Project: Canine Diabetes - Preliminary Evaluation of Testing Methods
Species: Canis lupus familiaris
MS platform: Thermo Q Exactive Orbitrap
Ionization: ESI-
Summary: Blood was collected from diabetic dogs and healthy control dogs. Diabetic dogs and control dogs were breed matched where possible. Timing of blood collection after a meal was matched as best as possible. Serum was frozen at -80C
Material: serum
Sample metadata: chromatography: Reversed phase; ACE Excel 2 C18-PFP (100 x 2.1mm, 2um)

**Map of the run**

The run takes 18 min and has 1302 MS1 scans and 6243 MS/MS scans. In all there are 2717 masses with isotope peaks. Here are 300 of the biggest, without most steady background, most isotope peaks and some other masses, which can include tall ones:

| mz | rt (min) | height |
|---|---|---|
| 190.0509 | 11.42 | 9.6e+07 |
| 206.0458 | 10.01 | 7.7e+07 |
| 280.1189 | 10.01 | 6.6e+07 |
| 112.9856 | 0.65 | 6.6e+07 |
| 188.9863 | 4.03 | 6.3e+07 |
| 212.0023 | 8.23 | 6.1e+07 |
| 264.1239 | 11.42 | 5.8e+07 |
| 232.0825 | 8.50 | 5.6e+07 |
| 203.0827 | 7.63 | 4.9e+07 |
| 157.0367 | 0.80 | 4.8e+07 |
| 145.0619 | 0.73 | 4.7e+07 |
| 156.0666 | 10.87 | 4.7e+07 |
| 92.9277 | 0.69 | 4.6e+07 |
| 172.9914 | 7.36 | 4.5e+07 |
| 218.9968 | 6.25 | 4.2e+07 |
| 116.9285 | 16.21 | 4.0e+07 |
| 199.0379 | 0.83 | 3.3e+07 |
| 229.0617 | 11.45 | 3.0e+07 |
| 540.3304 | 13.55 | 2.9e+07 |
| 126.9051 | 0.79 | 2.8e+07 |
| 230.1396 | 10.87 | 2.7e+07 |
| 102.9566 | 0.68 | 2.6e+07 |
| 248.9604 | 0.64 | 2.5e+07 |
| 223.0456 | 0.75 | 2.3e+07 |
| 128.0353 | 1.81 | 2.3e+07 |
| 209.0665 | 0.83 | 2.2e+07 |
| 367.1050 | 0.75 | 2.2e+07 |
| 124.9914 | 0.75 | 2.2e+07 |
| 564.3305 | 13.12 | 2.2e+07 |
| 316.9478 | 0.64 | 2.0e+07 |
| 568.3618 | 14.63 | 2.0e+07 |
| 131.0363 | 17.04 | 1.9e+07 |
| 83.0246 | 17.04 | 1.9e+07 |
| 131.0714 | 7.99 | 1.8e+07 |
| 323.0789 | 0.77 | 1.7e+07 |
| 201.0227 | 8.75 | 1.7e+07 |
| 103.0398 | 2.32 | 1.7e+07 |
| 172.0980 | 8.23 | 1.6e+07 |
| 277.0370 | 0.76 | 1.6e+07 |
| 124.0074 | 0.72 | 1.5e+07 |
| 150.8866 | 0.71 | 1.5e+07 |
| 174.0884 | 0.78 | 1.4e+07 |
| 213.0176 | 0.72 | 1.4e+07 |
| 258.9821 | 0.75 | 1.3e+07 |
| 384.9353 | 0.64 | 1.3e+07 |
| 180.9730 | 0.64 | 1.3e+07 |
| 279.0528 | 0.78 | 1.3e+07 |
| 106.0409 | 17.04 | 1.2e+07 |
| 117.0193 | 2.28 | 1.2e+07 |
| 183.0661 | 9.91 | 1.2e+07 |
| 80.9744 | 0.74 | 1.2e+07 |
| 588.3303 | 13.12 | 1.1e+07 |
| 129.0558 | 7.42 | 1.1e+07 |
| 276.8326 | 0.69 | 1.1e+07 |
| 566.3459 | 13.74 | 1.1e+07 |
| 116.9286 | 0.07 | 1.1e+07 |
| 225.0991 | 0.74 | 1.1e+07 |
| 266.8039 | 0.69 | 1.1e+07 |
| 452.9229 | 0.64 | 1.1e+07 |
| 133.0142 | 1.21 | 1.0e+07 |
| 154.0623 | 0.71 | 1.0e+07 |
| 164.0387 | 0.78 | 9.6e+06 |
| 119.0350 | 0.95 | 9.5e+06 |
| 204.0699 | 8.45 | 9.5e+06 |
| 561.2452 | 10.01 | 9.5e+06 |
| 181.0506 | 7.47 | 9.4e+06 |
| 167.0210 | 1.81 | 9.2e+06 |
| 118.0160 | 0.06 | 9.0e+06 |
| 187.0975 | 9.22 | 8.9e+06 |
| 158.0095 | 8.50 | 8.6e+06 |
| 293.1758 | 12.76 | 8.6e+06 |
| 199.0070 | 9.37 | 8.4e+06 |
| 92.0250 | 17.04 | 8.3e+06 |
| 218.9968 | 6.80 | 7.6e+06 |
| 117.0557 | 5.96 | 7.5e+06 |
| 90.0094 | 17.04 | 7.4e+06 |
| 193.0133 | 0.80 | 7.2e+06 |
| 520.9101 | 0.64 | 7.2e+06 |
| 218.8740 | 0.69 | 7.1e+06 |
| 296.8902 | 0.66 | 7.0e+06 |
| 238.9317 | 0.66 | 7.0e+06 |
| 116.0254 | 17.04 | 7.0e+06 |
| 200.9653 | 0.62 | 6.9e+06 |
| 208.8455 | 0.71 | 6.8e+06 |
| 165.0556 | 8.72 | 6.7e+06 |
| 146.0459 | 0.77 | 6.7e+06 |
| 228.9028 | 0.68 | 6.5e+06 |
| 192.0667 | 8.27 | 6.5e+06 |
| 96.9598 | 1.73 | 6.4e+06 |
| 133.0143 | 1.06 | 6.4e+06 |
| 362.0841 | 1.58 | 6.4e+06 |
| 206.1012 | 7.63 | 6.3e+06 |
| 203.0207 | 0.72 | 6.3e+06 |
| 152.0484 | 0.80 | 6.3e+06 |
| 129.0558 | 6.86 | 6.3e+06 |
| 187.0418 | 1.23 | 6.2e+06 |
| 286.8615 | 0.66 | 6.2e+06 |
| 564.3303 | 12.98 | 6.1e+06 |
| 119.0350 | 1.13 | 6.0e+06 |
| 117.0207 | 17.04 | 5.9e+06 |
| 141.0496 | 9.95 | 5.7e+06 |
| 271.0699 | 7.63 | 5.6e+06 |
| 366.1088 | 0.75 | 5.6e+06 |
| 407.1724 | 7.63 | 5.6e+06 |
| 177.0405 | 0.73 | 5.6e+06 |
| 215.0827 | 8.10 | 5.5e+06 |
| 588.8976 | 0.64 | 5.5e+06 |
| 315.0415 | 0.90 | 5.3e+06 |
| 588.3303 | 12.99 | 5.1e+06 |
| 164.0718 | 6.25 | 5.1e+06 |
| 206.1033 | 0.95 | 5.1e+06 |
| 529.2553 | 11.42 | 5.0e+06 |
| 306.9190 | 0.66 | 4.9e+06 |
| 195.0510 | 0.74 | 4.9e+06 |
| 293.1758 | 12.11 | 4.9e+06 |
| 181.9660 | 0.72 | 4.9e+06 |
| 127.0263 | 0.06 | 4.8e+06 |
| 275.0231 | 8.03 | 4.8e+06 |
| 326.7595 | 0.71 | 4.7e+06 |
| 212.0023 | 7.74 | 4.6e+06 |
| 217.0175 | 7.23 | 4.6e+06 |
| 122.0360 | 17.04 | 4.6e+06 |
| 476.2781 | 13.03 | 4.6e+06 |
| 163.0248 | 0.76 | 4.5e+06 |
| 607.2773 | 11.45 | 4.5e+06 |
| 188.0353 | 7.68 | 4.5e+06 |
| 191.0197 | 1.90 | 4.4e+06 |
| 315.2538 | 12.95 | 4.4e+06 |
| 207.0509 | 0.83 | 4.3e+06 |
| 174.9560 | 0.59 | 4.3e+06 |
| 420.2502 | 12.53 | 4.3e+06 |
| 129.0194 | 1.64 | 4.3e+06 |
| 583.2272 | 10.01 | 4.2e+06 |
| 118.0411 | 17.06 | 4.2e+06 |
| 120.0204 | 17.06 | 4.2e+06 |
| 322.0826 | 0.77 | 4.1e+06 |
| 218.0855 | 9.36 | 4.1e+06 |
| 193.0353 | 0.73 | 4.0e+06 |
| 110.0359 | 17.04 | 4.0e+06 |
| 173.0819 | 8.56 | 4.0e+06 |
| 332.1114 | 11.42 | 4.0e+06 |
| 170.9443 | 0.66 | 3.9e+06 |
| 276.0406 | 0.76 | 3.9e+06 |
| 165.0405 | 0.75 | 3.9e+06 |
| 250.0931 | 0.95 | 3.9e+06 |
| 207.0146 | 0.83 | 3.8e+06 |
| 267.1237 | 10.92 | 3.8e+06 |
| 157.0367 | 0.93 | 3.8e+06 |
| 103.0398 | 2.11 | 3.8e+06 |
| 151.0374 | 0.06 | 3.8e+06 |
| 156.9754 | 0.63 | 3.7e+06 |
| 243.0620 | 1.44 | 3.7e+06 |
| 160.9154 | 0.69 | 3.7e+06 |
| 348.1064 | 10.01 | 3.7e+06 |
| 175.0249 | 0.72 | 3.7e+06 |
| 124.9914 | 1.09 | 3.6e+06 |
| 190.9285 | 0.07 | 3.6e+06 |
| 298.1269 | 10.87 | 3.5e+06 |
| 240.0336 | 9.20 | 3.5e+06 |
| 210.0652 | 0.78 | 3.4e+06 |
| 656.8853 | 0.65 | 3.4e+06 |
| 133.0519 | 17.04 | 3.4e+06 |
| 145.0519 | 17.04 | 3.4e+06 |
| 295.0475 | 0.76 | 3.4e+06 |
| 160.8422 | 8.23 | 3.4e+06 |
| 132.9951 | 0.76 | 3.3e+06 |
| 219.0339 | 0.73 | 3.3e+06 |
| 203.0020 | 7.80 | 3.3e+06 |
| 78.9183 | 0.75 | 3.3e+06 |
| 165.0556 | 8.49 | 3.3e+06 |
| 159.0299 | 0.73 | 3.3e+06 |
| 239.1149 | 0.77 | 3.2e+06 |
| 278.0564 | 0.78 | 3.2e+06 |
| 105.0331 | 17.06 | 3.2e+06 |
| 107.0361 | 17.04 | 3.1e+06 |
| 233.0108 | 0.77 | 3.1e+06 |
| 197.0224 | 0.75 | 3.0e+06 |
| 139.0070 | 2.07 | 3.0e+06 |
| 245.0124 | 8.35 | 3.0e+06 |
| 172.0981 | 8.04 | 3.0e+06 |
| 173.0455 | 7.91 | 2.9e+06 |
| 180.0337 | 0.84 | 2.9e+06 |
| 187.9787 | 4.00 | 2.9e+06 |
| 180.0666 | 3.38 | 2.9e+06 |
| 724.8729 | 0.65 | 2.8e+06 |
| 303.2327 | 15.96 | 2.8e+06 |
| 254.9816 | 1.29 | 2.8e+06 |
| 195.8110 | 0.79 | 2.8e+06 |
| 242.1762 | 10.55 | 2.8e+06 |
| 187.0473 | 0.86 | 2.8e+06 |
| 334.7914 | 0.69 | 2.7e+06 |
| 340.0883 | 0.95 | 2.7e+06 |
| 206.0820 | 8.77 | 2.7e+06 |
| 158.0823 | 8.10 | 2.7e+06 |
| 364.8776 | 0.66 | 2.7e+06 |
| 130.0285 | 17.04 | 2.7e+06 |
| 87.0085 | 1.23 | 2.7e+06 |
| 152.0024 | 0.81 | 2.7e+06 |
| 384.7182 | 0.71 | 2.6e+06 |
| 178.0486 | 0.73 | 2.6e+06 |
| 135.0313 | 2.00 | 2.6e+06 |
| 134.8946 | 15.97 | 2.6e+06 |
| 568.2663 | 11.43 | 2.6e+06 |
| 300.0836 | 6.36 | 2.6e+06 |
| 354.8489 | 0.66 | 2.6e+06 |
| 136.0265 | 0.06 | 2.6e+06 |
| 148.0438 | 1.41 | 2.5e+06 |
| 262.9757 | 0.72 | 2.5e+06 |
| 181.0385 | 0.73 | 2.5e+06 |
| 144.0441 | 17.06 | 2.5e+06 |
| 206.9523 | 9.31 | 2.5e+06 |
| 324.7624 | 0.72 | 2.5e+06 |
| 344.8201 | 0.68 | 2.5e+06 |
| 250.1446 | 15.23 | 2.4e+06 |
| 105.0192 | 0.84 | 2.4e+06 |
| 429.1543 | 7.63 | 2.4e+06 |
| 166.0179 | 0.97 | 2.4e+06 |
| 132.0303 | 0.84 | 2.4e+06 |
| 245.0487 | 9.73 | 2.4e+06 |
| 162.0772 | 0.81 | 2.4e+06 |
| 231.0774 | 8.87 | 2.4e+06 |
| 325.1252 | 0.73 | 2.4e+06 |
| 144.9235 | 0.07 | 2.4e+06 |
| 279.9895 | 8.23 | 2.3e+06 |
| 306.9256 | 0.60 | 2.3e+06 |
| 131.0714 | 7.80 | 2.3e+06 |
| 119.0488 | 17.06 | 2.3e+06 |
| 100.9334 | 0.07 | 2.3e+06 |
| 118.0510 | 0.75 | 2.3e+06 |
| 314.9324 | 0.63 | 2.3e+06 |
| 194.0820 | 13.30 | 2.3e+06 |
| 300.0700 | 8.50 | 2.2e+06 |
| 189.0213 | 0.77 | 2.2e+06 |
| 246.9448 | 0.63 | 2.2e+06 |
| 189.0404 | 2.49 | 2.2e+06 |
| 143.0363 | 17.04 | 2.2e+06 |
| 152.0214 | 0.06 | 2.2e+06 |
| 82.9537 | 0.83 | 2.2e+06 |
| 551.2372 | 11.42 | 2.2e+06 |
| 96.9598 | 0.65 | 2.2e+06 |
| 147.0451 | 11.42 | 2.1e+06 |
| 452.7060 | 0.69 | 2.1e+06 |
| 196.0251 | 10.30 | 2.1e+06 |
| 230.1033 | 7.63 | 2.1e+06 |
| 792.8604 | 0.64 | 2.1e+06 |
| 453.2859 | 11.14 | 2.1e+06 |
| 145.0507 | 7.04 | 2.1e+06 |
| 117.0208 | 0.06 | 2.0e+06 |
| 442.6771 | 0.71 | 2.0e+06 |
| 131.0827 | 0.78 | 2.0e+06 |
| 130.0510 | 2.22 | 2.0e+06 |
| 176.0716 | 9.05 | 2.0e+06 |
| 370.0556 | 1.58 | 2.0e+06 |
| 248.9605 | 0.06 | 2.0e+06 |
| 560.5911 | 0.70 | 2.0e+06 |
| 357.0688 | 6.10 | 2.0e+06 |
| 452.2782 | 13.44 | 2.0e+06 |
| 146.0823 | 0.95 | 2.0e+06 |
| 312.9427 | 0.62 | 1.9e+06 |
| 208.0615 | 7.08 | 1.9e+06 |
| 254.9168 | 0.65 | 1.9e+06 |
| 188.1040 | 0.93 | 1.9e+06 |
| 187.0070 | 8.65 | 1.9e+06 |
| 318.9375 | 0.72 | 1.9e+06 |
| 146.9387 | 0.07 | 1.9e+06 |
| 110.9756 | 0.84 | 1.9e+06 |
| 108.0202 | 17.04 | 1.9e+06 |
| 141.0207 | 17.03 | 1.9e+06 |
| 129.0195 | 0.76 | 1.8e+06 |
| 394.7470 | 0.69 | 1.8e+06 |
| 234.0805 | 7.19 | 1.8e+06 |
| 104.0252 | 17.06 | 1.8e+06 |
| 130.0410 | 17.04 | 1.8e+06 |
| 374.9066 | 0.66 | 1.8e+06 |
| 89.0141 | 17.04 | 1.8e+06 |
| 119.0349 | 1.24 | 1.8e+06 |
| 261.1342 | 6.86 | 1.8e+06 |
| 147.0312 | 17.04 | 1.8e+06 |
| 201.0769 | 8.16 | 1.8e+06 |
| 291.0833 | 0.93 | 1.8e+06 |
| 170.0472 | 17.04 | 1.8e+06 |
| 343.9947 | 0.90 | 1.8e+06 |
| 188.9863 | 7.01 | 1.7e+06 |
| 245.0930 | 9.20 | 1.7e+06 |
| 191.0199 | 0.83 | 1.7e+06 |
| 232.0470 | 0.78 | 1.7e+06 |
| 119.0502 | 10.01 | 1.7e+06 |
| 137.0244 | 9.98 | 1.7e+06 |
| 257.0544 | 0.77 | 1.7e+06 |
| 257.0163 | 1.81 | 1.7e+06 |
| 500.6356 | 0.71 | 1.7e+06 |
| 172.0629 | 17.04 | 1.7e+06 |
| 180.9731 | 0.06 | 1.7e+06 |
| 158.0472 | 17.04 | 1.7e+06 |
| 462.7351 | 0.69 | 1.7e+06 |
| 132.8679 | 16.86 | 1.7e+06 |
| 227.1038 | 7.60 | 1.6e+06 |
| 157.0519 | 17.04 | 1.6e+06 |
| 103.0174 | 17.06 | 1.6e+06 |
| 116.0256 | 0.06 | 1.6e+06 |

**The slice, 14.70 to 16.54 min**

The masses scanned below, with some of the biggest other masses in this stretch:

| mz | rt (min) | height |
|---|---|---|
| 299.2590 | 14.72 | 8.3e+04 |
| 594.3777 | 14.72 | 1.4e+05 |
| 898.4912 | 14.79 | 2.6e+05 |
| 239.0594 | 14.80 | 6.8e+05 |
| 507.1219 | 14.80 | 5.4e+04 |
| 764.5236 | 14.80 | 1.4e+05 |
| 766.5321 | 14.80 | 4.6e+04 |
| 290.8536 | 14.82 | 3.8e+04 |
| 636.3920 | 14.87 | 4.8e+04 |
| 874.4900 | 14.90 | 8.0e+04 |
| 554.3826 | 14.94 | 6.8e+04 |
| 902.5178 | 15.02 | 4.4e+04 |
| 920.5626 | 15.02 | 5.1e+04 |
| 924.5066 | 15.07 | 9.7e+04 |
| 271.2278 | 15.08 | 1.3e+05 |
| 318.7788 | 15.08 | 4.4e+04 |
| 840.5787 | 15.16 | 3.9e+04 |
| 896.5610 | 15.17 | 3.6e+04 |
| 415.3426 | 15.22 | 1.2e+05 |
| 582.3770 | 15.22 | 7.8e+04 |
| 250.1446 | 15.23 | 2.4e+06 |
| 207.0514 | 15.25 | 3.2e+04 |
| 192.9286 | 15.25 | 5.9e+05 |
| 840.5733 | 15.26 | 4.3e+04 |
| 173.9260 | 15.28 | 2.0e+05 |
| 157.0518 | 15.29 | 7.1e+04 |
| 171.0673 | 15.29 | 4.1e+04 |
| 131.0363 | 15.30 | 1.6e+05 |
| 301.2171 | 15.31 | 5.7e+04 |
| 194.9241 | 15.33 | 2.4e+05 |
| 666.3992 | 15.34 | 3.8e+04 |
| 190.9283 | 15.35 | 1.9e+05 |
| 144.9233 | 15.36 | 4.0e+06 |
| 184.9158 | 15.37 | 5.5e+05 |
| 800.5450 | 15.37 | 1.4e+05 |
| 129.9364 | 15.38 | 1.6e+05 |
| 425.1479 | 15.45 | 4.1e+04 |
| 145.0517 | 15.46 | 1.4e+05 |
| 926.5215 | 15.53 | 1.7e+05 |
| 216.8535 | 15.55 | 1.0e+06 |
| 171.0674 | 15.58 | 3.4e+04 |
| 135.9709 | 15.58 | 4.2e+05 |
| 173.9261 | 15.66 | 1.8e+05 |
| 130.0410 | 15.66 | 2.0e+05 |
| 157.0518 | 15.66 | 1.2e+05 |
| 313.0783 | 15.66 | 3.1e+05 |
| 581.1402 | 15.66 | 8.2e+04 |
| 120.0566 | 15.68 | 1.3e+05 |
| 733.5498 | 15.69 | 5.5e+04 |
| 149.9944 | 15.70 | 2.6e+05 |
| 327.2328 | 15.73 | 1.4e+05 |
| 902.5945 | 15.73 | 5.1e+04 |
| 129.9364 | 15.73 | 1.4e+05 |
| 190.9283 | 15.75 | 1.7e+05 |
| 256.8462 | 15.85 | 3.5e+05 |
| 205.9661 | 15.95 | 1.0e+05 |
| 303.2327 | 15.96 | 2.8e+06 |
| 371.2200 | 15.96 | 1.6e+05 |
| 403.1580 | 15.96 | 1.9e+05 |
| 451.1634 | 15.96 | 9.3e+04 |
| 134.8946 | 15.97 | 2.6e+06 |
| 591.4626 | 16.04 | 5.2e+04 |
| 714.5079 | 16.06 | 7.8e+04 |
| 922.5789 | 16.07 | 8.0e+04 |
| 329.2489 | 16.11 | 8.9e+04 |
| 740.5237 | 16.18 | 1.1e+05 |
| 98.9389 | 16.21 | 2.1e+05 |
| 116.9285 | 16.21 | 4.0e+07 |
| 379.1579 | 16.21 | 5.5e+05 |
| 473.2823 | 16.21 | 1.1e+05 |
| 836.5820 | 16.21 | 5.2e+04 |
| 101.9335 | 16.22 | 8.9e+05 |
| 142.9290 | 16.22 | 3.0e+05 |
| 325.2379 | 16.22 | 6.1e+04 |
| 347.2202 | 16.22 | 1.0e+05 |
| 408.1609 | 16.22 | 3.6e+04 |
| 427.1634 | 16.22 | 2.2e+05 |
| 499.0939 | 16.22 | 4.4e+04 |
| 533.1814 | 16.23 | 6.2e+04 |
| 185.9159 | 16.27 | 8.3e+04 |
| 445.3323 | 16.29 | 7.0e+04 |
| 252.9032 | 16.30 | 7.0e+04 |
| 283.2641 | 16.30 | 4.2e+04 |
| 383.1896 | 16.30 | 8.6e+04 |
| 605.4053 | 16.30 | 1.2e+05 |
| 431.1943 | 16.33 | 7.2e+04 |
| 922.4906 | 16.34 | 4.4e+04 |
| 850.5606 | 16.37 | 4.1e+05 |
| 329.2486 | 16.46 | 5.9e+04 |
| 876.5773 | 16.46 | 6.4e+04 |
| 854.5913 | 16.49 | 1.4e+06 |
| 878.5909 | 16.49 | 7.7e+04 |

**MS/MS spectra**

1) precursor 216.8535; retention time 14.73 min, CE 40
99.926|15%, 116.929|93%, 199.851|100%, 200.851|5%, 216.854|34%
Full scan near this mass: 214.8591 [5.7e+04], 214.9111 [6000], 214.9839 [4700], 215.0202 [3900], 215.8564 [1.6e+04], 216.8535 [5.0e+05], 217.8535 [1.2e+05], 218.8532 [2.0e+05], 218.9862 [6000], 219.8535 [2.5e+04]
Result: Likely inorganic or metal-containing ion. Estimated probability 0.80.

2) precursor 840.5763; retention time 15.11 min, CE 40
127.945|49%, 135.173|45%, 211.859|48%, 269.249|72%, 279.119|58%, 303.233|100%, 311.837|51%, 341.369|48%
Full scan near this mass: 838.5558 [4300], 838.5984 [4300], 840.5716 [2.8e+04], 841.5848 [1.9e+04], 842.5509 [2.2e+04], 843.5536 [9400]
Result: Ion formula probably C46H83NO10P-.

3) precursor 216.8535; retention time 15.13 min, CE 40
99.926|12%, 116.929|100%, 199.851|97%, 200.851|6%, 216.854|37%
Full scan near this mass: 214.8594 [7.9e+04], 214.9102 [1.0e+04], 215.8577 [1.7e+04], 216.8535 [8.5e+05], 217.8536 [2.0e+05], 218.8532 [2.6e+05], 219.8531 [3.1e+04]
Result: Likely inorganic or metal-containing ion. Estimated probability 0.80.

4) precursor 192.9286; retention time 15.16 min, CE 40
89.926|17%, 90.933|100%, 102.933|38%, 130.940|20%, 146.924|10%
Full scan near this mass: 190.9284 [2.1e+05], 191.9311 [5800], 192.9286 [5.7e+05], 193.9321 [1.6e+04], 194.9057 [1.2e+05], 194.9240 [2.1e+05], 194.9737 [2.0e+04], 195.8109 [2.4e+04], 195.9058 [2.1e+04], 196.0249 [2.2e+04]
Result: Likely inorganic or metal-containing ion. Estimated probability 0.80.

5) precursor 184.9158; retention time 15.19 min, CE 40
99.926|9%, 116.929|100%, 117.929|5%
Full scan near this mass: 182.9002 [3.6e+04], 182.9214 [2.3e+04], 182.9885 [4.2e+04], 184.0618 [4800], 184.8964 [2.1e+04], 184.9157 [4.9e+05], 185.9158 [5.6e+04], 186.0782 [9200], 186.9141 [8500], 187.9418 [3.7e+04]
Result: Likely inorganic or metal-containing ion. Estimated probability 0.80.

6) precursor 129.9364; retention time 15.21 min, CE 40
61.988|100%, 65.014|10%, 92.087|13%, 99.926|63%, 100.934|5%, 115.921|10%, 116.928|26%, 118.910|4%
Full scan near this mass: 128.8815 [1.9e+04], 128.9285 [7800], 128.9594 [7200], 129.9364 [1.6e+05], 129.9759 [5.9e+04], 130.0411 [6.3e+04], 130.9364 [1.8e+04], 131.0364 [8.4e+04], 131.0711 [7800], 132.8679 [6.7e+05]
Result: Likely inorganic or metal-containing ion. Estimated probability 0.80.

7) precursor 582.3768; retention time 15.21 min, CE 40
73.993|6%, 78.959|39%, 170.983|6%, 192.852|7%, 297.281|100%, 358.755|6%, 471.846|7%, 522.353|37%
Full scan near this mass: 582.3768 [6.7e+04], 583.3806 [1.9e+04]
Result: A weak lead: LPC 19:0, C27H56NO7P, [M+HCOO]-. Estimated probability 0.58.
Assigned peaks: m/z 78.959 O3P-; m/z 297.281 C19H37O2-

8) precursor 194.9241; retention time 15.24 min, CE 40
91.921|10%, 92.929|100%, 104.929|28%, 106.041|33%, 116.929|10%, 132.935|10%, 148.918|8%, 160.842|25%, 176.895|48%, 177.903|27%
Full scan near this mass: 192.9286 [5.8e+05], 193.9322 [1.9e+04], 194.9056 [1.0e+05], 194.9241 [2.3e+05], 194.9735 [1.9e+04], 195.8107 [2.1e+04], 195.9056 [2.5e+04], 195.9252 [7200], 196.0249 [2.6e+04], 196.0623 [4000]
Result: Likely inorganic or metal-containing ion. Estimated probability 0.80.

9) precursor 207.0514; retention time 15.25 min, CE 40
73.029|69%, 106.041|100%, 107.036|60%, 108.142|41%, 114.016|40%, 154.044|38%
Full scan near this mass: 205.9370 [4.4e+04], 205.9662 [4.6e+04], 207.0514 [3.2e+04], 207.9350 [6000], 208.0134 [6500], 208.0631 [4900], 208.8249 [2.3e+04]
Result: Composition C7H11O7-; not identified further. A better scan would help confirm this.

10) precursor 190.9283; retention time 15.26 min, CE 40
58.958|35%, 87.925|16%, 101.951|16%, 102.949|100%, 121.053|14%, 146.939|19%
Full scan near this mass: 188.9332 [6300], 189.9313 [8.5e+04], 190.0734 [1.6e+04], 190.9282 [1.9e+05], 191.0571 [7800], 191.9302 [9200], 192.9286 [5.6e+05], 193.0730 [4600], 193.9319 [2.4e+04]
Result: Likely inorganic or metal-containing ion. Estimated probability 0.80.

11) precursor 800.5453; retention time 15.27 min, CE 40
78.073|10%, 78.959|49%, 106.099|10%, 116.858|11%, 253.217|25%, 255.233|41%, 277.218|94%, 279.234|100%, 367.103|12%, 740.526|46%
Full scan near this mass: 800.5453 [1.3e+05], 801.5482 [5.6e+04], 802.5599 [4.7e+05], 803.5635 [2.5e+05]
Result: PC 34:3, C42H78NO8P, [M+HCOO]-; phosphatidylcholine by its class-specific fragments.
Assigned peaks: m/z 78.959 O3P-; m/z 253.217 C16H29O2-; m/z 255.233 C16H31O2-; m/z 277.218 C18H29O2-; m/z 279.234 C18H31O2-; m/z 740.526 C41H75NO8P- (loss of C2H4O2)

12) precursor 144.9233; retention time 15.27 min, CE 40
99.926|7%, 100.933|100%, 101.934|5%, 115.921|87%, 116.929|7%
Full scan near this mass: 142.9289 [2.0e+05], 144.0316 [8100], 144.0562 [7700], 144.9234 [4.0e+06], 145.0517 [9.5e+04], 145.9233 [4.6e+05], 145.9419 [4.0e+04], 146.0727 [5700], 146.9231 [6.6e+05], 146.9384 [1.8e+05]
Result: Likely inorganic or metal-containing ion. Estimated probability 0.80.

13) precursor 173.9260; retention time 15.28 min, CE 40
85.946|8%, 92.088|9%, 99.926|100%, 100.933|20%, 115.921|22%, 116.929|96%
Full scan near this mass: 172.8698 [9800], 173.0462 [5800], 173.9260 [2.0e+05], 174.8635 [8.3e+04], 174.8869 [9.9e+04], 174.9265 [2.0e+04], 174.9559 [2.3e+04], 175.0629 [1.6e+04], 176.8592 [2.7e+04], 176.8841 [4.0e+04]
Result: Likely inorganic or metal-containing ion. Estimated probability 0.80.

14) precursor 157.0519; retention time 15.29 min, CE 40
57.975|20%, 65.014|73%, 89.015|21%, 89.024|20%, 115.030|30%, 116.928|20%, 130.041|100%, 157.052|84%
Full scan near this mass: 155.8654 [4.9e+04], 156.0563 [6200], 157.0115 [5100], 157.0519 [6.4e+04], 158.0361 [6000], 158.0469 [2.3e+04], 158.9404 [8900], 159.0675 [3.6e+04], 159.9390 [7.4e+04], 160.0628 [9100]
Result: Ion C8H5N4-, likely [M-H]- of C8H6N4; structure open. Estimated probability 0.94.
Possible structures for C8H6N4 [M-H]- (probability): [3-(cyanoamino)phenyl]cyanamide, N#CNc1cccc(NC#N)c1 (13%); [2-(cyanoamino)phenyl]cyanamide, N#CNc1ccccc1NC#N (7%); other (80%)
Assigned peaks: m/z 65.014 C3HN2- (loss of C5H4N2); m/z 130.041 C7H4N3- (loss of HCN); m/z 157.052 C8H5N4- (precursor)

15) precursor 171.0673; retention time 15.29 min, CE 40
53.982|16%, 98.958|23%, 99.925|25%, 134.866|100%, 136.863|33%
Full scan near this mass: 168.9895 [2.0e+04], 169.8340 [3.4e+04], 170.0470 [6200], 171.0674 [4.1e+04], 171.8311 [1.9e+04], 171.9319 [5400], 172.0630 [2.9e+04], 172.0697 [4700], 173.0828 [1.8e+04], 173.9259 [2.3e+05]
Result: Likely inorganic or metal-containing ion. A better scan would help confirm this. Estimated probability 0.78.

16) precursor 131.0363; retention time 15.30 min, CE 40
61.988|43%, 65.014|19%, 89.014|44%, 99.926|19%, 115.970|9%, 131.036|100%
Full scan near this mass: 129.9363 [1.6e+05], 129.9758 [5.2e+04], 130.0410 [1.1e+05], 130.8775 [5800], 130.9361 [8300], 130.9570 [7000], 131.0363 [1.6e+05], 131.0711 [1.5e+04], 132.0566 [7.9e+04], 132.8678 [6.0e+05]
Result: Composition C6H3N4-; not identified further.

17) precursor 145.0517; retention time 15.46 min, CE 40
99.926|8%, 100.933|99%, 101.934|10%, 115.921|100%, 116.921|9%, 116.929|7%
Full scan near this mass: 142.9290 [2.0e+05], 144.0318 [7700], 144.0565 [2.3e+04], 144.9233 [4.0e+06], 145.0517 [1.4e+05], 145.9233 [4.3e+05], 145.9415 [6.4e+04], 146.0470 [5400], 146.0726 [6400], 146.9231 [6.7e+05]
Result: Likely inorganic or metal-containing ion. Estimated probability 0.80. The spectrum may be mixed.

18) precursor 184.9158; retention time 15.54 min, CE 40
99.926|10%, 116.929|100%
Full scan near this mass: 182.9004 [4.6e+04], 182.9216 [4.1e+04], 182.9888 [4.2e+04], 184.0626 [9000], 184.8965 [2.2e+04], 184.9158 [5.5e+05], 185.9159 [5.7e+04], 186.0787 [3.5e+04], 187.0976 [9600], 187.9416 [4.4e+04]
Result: Likely inorganic or metal-containing ion. Estimated probability 0.80.

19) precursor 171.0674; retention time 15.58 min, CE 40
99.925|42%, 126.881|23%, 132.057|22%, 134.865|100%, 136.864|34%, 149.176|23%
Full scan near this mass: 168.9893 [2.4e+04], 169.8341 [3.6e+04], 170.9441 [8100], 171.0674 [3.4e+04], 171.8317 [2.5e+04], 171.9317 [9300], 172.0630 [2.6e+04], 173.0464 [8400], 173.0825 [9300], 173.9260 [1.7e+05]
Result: Likely inorganic or metal-containing ion. Estimated probability 0.80.

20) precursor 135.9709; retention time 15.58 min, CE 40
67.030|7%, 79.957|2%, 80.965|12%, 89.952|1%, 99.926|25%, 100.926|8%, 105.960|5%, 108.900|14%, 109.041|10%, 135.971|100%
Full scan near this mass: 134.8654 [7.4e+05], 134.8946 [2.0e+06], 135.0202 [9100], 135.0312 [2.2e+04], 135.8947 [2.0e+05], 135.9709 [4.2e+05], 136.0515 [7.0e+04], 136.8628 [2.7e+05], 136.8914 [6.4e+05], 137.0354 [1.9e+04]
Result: Ion C2H2NO4S-, likely [M-H]- of C2H3NO4S; structure open.

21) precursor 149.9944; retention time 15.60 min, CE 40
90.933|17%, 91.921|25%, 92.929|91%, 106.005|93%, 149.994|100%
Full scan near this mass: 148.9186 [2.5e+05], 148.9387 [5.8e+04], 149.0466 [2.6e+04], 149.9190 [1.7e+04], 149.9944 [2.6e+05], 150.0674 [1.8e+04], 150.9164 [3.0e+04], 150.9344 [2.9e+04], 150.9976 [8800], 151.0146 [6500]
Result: Likely inorganic or metal-containing ion. Estimated probability 0.80.

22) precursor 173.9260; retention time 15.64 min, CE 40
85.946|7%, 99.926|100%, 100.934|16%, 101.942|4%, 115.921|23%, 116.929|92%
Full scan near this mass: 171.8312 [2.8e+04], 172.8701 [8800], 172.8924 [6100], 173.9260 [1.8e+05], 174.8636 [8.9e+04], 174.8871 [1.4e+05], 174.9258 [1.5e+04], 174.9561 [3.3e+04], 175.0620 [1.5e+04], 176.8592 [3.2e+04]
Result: Likely inorganic or metal-containing ion. Estimated probability 0.80.

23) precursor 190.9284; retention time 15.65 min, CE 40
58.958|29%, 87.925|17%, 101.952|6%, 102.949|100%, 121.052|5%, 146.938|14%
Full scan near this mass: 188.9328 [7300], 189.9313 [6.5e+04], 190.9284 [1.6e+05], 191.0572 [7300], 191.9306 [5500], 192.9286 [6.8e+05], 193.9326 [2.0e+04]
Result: Likely inorganic or metal-containing ion. Estimated probability 0.80.

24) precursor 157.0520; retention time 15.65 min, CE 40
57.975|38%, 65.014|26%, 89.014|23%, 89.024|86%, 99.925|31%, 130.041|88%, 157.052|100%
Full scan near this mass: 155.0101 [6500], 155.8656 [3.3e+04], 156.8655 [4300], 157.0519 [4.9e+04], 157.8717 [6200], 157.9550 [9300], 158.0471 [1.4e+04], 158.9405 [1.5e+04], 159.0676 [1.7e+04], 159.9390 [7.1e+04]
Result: Ion formula probably C8H5N4-. A better scan would help confirm this.

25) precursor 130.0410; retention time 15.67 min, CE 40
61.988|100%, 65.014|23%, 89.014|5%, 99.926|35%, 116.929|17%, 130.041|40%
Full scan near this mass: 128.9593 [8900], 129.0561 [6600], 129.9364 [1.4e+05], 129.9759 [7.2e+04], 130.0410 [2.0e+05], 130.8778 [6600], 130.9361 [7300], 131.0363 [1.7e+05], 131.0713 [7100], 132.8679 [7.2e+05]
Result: Ion formula probably C7H4N3-. Much of the strong signal is not assigned to this ion. The spectrum may be mixed.

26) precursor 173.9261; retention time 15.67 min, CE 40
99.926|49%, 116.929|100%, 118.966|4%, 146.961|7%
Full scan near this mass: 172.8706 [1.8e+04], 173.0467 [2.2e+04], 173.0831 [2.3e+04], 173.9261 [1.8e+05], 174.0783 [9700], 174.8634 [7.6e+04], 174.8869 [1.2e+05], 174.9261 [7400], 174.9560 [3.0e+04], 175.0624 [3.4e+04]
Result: Likely inorganic or metal-containing ion. Estimated probability 0.80.

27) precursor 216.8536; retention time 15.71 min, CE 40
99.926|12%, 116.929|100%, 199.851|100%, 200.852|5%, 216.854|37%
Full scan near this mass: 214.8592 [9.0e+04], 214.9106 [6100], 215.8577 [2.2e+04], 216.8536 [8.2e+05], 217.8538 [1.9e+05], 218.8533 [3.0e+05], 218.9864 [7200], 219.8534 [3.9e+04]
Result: Likely inorganic or metal-containing ion. Estimated probability 0.80.

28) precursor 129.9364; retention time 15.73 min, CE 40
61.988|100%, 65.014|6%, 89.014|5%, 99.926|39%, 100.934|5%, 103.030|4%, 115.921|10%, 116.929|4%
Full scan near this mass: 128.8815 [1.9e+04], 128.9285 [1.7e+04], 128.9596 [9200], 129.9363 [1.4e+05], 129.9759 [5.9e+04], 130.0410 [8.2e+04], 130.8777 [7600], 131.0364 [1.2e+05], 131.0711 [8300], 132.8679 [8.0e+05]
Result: Likely inorganic or metal-containing ion. Estimated probability 0.80.

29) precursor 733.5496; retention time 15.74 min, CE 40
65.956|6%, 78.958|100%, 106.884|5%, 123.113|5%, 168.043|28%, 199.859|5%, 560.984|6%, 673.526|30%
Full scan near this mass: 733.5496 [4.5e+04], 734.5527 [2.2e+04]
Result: sphingomyelin; SM 33:1;O2; C38H77N2O6P; [M+HCOO]-.
Assigned peaks: m/z 78.958 O3P-; m/z 168.043 C4H11NO4P-

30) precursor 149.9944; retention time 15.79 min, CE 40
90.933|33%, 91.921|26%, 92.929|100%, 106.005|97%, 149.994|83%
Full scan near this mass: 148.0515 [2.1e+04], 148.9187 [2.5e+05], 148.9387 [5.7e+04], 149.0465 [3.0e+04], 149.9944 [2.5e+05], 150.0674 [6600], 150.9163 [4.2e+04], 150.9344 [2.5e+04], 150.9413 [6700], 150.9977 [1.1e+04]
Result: Likely inorganic or metal-containing ion. Estimated probability 0.80.

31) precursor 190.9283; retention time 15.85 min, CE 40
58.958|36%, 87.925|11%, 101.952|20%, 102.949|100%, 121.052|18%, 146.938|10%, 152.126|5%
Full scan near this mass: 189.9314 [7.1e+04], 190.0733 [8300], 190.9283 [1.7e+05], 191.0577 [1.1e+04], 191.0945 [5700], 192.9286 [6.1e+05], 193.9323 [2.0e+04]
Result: Likely inorganic or metal-containing ion. Estimated probability 0.80.

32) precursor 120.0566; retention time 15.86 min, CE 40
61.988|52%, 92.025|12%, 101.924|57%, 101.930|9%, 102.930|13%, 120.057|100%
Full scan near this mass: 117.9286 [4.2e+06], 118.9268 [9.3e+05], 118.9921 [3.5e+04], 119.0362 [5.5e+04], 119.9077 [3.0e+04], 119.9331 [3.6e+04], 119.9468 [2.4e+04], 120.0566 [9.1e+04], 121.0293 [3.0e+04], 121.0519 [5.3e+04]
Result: Likely inorganic or metal-containing ion. Estimated probability 0.80. The spectrum may be mixed.

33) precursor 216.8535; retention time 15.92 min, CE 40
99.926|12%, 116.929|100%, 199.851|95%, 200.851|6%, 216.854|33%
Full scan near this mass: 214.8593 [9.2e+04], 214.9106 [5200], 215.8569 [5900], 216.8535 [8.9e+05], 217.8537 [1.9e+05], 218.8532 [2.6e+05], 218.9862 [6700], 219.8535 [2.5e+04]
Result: Likely inorganic or metal-containing ion. Estimated probability 0.80.

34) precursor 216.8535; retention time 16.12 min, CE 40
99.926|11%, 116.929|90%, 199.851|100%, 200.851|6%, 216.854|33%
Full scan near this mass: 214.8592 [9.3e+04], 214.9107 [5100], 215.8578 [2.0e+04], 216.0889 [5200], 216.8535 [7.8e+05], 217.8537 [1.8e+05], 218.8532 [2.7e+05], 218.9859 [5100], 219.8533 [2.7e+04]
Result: Likely inorganic or metal-containing ion. Estimated probability 0.80.

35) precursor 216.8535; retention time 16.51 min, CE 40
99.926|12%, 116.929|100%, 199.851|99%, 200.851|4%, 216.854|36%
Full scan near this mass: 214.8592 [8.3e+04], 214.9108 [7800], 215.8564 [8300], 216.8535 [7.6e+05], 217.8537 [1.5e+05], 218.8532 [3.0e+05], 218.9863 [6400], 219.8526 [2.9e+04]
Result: Likely inorganic or metal-containing ion. Estimated probability 0.80.

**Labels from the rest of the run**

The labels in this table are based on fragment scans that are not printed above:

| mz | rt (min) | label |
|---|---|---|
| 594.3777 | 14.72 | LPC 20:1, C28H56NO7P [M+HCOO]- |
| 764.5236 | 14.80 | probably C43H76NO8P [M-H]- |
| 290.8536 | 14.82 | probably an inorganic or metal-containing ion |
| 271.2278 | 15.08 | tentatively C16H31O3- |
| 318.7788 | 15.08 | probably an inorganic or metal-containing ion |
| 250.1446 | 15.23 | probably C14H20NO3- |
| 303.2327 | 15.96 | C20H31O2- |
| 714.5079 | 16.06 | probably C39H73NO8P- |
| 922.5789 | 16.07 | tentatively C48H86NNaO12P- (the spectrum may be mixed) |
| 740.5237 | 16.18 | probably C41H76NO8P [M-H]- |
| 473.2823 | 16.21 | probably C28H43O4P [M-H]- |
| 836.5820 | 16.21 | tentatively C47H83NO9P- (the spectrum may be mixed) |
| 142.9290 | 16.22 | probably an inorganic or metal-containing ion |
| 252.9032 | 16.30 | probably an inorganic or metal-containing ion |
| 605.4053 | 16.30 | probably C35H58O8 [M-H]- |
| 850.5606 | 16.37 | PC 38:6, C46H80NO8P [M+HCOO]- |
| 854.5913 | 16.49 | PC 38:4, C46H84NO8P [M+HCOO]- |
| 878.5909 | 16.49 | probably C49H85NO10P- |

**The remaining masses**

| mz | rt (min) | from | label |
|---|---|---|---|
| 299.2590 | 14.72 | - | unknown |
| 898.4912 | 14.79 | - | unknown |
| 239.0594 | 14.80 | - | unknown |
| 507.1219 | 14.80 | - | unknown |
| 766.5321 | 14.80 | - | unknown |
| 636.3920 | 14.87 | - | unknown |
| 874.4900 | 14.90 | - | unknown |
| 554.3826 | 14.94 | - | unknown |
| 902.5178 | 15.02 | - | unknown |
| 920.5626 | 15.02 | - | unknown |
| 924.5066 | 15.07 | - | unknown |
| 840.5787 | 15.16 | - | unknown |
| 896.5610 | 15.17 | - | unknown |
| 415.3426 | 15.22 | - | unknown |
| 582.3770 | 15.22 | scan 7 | tentatively LPC 19:0, C27H56NO7P [M+HCOO]- |
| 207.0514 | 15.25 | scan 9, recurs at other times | probably C7H11O7- (perhaps background, or a peak's tail) |
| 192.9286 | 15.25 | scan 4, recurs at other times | probably an inorganic or metal-containing ion (perhaps background, or a peak's tail) |
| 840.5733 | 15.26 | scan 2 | tentatively C46H83NO10P- |
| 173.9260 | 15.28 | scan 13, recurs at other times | probably an inorganic or metal-containing ion (perhaps background, or a peak's tail) |
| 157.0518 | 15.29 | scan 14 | probably C8H6N4 [M-H]- |
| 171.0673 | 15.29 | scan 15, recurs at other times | probably an inorganic or metal-containing ion (perhaps background, or a peak's tail) |
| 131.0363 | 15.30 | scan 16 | probably C6H3N4- |
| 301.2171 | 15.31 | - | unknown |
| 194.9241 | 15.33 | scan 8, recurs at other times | probably an inorganic or metal-containing ion (perhaps background, or a peak's tail) |
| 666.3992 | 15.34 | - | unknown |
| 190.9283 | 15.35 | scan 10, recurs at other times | probably an inorganic or metal-containing ion (perhaps background, or a peak's tail) |
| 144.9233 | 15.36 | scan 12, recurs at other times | probably an inorganic or metal-containing ion (perhaps background, or a peak's tail) |
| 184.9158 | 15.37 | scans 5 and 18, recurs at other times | probably an inorganic or metal-containing ion (perhaps background, or a peak's tail) |
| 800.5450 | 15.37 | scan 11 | PC 34:3, C42H78NO8P [M+HCOO]- |
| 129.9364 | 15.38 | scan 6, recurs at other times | probably an inorganic or metal-containing ion (perhaps background, or a peak's tail) |
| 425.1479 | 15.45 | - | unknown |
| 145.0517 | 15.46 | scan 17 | probably an inorganic or metal-containing ion |
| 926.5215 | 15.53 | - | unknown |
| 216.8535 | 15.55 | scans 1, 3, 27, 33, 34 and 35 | probably an inorganic or metal-containing ion |
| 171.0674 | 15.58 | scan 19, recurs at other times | probably an inorganic or metal-containing ion (perhaps background, or a peak's tail) |
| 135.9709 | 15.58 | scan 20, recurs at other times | probably C2H3NO4S [M-H]- (perhaps background, or a peak's tail) |
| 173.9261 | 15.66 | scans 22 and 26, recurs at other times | probably an inorganic or metal-containing ion (perhaps background, or a peak's tail) |
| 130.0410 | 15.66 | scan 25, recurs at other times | tentatively C7H4N3- (the spectrum may be mixed) (perhaps background, or a peak's tail) |
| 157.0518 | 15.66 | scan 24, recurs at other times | tentatively C8H5N4- (perhaps background, or a peak's tail) |
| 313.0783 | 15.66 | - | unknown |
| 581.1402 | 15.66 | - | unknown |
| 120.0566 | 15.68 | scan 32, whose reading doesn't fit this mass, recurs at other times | unknown (perhaps background, or a peak's tail) |
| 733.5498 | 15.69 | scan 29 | SM 33:1;O2, C38H77N2O6P [M+HCOO]- |
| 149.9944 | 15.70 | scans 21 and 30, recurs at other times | probably an inorganic or metal-containing ion (perhaps background, or a peak's tail) |
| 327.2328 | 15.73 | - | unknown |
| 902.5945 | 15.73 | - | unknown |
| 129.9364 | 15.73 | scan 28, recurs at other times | probably an inorganic or metal-containing ion (perhaps background, or a peak's tail) |
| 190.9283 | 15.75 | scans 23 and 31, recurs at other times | probably an inorganic or metal-containing ion (perhaps background, or a peak's tail) |
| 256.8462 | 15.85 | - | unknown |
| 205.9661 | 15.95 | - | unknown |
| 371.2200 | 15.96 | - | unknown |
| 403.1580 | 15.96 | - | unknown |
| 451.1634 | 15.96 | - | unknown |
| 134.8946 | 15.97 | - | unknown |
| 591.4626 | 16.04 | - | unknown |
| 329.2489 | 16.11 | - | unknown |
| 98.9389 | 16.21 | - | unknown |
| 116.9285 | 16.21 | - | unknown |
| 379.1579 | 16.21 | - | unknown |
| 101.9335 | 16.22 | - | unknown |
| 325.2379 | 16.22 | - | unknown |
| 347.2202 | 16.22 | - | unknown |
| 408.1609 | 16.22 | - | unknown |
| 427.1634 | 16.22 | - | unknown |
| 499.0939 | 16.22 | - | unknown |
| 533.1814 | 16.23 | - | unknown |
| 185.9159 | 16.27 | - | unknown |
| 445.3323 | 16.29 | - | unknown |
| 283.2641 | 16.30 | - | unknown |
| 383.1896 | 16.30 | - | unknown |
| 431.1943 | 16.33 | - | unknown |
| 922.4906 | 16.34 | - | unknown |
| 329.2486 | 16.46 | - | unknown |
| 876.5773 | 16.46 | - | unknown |